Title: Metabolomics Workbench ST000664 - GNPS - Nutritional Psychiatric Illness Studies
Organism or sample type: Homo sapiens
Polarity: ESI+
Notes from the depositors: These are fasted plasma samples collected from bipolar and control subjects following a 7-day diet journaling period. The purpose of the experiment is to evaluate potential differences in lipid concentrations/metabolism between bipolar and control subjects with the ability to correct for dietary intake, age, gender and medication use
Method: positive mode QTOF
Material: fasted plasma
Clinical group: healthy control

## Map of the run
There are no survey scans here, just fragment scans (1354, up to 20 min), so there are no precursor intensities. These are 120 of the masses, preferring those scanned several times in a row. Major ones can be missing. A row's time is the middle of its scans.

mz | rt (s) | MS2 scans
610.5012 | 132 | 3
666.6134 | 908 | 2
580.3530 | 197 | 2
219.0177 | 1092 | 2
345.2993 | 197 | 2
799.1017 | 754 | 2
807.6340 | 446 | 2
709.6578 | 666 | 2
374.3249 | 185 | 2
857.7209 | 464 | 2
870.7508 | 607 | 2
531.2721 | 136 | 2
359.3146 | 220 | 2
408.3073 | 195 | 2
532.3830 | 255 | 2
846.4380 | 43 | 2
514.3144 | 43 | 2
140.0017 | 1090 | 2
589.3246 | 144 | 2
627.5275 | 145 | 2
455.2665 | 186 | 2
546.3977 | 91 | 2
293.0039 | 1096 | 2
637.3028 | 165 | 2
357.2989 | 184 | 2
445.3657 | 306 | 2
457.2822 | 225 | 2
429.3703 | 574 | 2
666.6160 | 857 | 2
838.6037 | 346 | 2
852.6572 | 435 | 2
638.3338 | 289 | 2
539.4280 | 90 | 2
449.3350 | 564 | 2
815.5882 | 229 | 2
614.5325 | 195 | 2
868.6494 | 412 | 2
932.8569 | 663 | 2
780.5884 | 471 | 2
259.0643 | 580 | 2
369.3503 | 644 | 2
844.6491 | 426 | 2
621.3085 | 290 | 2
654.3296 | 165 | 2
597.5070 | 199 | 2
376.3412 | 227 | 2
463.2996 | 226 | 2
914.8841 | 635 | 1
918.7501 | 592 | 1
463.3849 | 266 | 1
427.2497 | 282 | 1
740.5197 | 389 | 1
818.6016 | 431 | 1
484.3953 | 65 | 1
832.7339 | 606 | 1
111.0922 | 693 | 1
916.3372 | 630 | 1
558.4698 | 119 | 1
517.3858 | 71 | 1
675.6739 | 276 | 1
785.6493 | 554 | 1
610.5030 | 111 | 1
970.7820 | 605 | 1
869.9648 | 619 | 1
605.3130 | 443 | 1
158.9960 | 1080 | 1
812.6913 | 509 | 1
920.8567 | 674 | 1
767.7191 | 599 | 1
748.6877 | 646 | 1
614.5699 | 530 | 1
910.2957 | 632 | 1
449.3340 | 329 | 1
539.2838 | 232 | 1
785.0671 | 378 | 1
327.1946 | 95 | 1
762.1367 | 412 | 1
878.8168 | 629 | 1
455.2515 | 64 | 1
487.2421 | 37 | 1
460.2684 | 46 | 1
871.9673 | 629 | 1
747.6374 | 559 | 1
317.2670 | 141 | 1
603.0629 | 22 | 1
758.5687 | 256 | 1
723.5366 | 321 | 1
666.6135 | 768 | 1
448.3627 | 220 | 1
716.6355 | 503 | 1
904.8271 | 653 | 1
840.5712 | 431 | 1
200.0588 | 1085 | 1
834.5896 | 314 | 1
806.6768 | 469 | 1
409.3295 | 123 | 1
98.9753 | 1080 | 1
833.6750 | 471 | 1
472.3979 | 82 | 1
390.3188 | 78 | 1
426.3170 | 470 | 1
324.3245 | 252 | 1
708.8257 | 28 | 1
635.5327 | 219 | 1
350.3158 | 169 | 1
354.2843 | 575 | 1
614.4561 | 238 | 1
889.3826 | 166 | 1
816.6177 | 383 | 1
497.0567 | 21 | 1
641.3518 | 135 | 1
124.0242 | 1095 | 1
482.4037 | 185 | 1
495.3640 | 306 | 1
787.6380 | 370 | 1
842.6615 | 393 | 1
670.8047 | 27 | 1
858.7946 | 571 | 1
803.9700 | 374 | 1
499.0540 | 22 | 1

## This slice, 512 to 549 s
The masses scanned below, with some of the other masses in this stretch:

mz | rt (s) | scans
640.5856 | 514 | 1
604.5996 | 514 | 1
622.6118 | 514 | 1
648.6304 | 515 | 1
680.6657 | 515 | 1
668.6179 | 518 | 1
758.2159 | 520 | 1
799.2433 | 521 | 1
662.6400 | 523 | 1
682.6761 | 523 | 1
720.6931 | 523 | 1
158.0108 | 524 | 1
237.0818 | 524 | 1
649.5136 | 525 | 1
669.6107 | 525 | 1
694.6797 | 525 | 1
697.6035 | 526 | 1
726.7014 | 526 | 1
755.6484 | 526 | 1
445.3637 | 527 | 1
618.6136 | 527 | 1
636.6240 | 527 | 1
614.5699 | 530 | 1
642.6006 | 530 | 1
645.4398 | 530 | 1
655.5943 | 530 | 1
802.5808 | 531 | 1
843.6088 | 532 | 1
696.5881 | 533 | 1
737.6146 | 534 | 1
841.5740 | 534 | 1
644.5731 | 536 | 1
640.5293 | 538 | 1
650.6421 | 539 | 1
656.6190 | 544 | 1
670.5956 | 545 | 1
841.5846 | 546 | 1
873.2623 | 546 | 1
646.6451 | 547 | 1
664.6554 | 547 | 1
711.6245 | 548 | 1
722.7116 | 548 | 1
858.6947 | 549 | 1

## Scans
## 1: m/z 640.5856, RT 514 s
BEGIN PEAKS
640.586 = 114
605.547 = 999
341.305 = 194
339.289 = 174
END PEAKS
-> Likely formula C39H74O5 ([M+NH4]+, ion C39H78NO5+). (p = 1.00) Class: Glycerolipids.

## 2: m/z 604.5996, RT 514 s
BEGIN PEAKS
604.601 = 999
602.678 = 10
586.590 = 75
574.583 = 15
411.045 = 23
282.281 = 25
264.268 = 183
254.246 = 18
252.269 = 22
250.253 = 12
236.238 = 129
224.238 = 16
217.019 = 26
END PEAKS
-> Ion formula C40H78NO2+; adduct and structure open. (p = 0.99) Class: Sphingolipids.

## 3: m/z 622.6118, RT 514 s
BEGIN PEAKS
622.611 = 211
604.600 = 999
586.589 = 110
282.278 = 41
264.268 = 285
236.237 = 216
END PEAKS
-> Tentatively the lipid Cer 40:1;O2 (C40H79NO3, [M+H]+). (p = 0.52)

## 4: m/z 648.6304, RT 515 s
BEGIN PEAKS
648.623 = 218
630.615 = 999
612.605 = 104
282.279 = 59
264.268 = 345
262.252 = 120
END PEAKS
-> Likely formula C42H81NO3 ([M+H]+, ion C42H82NO3+). (p = 0.95) Class: Sphingolipids.

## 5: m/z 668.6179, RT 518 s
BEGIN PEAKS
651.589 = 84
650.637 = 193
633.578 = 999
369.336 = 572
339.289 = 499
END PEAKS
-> [M+NH4]+ of DG 18:1_20:0, C41H78O5 (rule-based lipid annotation).

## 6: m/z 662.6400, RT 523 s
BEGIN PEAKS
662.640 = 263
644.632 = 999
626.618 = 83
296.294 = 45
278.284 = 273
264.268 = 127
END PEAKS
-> Precursor loses H2O to 644.632. Tentatively the lipid Cer 43:2;O2 (C43H83NO3, [M+H]+). (p = 0.59)

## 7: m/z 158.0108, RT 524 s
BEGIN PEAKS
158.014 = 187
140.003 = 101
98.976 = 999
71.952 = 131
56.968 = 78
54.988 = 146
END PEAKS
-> Likely inorganic or metal-containing ion. (p = 0.80)

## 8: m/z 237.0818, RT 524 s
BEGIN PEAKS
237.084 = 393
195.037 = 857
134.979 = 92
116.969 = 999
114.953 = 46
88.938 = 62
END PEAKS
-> Likely inorganic or metal-containing ion. (p = 0.93)

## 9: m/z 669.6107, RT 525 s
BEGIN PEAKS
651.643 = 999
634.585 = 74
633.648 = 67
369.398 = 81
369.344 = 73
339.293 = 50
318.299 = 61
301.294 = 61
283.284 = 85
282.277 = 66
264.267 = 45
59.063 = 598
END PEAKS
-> Best ion formula, uncertain: C40H81N2O5+. Another ion of the same compound would help confirm this.

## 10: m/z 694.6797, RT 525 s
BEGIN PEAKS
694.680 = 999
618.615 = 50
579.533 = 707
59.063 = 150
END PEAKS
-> Likely inorganic or metal-containing ion. (p = 0.80)

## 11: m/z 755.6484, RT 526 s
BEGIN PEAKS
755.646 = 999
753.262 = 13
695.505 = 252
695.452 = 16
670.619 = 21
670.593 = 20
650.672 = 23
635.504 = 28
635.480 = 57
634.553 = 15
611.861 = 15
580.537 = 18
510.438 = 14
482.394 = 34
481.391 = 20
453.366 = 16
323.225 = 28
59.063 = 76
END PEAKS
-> Best ion formula, uncertain: C44H87N2O7+. Another ion of the same compound would help confirm this.

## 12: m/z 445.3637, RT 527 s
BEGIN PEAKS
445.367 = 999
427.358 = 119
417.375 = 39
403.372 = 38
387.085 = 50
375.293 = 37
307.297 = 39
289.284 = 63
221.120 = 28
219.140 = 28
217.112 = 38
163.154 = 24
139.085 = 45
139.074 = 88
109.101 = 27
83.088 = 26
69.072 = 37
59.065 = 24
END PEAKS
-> Best ion formula, uncertain: C29H49O3+. The call may need more than this one scan.

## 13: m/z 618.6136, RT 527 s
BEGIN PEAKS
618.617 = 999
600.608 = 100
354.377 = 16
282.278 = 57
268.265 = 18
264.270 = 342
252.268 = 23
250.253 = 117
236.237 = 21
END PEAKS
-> Ion formula C41H80NO2+; adduct and structure open. (p = 1.00) Class: Sphingolipids.

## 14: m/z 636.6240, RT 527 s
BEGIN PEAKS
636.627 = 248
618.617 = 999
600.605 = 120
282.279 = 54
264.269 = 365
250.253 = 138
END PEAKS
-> [M+H]+ of Cer 41:1;O2, C41H81NO3 (rule-based lipid annotation).

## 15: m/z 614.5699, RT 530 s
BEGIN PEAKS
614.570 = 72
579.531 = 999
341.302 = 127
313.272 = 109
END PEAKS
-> Likely formula C37H72O5 ([M+NH4]+, ion C37H76NO5+). (p = 0.90) Class: Glycerolipids.

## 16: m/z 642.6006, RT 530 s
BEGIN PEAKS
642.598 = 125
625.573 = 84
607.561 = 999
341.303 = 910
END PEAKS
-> DG 18:0_18:0, C39H76O5, [M+NH4]+; diacylglycerol by its class-specific fragments.

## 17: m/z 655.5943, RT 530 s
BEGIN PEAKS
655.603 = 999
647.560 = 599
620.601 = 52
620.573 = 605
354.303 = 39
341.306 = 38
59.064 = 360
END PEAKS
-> Ion formula C39H79N2O5+; adduct and structure open. Another ion of the same compound would help confirm this. Much of the strong signal is not assigned to this ion.

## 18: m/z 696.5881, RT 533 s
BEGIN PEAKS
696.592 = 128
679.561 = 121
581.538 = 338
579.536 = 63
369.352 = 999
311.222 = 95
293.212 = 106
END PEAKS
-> Ion formula C45H78NO4+; adduct and structure open. (p = 0.99) Class: Steroids and steroid derivatives.

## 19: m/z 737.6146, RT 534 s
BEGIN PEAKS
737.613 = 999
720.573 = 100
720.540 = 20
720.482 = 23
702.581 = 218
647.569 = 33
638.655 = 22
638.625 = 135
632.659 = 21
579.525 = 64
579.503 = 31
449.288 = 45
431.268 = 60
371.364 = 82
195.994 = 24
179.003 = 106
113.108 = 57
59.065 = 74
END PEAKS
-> Precursor loses H2O + NH3 to 702.581. Low-mass fragments fit 113.108 C6H13N2+.

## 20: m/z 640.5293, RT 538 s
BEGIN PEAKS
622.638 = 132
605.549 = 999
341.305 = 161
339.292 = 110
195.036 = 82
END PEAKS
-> Likely inorganic or metal-containing ion. (p = 0.80)

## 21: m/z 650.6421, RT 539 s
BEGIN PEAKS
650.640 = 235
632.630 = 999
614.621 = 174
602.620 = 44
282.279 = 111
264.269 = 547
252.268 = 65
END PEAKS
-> The fragments point to ceramide: Cer 18:1;O2/24:0, C42H83NO3, [M+H]+.

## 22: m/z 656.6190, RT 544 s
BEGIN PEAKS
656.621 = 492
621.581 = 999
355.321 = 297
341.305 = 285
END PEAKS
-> DG 18:0_19:0, C40H78O5, [M+NH4]+; diacylglycerol by its class-specific fragments.

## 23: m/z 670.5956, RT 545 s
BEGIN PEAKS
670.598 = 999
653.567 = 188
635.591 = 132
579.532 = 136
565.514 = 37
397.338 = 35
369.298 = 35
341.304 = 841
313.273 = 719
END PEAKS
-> Precursor loses C3H9NO2 to 579.532. Best ion formula, uncertain: C40H80NO6+.

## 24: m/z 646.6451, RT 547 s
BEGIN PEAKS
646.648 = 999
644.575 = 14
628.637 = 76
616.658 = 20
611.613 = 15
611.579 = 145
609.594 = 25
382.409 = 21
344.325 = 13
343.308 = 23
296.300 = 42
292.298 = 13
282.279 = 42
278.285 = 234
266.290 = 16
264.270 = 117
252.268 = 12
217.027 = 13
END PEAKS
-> Precursor loses H2O to 628.637. Ion formula C43H84NO2+; adduct and structure open. (p = 0.97) Class: Sphingolipids. A better scan would help confirm this.

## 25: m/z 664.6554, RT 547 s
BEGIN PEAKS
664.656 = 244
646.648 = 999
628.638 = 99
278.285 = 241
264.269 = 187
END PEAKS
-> Likely formula C43H85NO3 ([M+H]+, ion C43H86NO3+). (p = 0.99) Class: Sphingolipids.

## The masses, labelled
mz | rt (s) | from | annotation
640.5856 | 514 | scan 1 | probably C39H74O5 [M+NH4]+
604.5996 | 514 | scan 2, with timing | probably [M+H-H2O]+ of the molecule that gives 622.6118 (tentatively Cer 40:1;O2)
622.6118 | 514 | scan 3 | tentatively Cer 40:1;O2, C40H79NO3 [M+H]+
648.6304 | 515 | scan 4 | probably C42H81NO3 [M+H]+
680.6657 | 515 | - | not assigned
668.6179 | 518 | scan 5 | DG 18:1_20:0, C41H78O5 [M+NH4]+
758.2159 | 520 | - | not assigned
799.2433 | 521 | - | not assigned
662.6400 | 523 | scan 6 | tentatively Cer 43:2;O2, C43H83NO3 [M+H]+
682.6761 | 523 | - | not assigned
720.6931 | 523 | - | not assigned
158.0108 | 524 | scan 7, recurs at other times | probably an inorganic or metal-containing ion (perhaps background, or a peak's tail)
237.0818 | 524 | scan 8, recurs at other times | probably an inorganic or metal-containing ion (perhaps background, or a peak's tail)
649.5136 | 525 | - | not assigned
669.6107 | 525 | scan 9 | tentatively C40H81N2O5+
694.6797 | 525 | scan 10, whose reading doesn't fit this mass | not assigned
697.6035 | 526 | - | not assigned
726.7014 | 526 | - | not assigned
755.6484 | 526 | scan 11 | tentatively C44H87N2O7+
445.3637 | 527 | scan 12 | tentatively C29H49O3+
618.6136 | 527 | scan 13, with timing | probably [M+H-H2O]+ of the molecule that gives 636.6240 (Cer 41:1;O2)
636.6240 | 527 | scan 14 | Cer 41:1;O2, C41H81NO3 [M+H]+
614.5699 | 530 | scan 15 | probably C37H72O5 [M+NH4]+
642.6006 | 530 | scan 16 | DG 18:0_18:0, C39H76O5 [M+NH4]+
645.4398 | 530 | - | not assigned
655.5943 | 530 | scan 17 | probably C39H79N2O5+ (the spectrum may be mixed)
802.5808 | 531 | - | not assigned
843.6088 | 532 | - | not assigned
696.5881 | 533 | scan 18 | C45H78NO4+
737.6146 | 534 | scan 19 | not assigned
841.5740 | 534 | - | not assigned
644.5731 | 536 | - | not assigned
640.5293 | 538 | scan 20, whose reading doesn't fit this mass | not assigned
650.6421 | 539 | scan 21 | Cer 18:1;O2/24:0, C42H83NO3 [M+H]+
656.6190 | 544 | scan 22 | DG 18:0_19:0, C40H78O5 [M+NH4]+
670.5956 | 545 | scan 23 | tentatively C40H80NO6+
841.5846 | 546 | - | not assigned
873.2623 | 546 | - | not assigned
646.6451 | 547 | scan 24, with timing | probably [M+H-H2O]+ of the molecule that gives 664.6554 (C43H85NO3)
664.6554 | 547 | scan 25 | probably C43H85NO3 [M+H]+
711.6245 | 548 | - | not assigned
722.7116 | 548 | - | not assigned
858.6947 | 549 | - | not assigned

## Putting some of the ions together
- At 514 s, 2 masses probably come from one molecule, tentatively Cer 40:1;O2 (C40H79NO3): 622.6118 [M+H]+ and 604.5996 [M+H-H2O]+.
- At 527 s, 2 masses probably come from one molecule, Cer 41:1;O2 (C41H81NO3): 636.6240 [M+H]+ and 618.6136 [M+H-H2O]+.
- At 547 s, 2 masses probably come from one molecule, C43H85NO3: 664.6554 [M+H]+ and 646.6451 [M+H-H2O]+.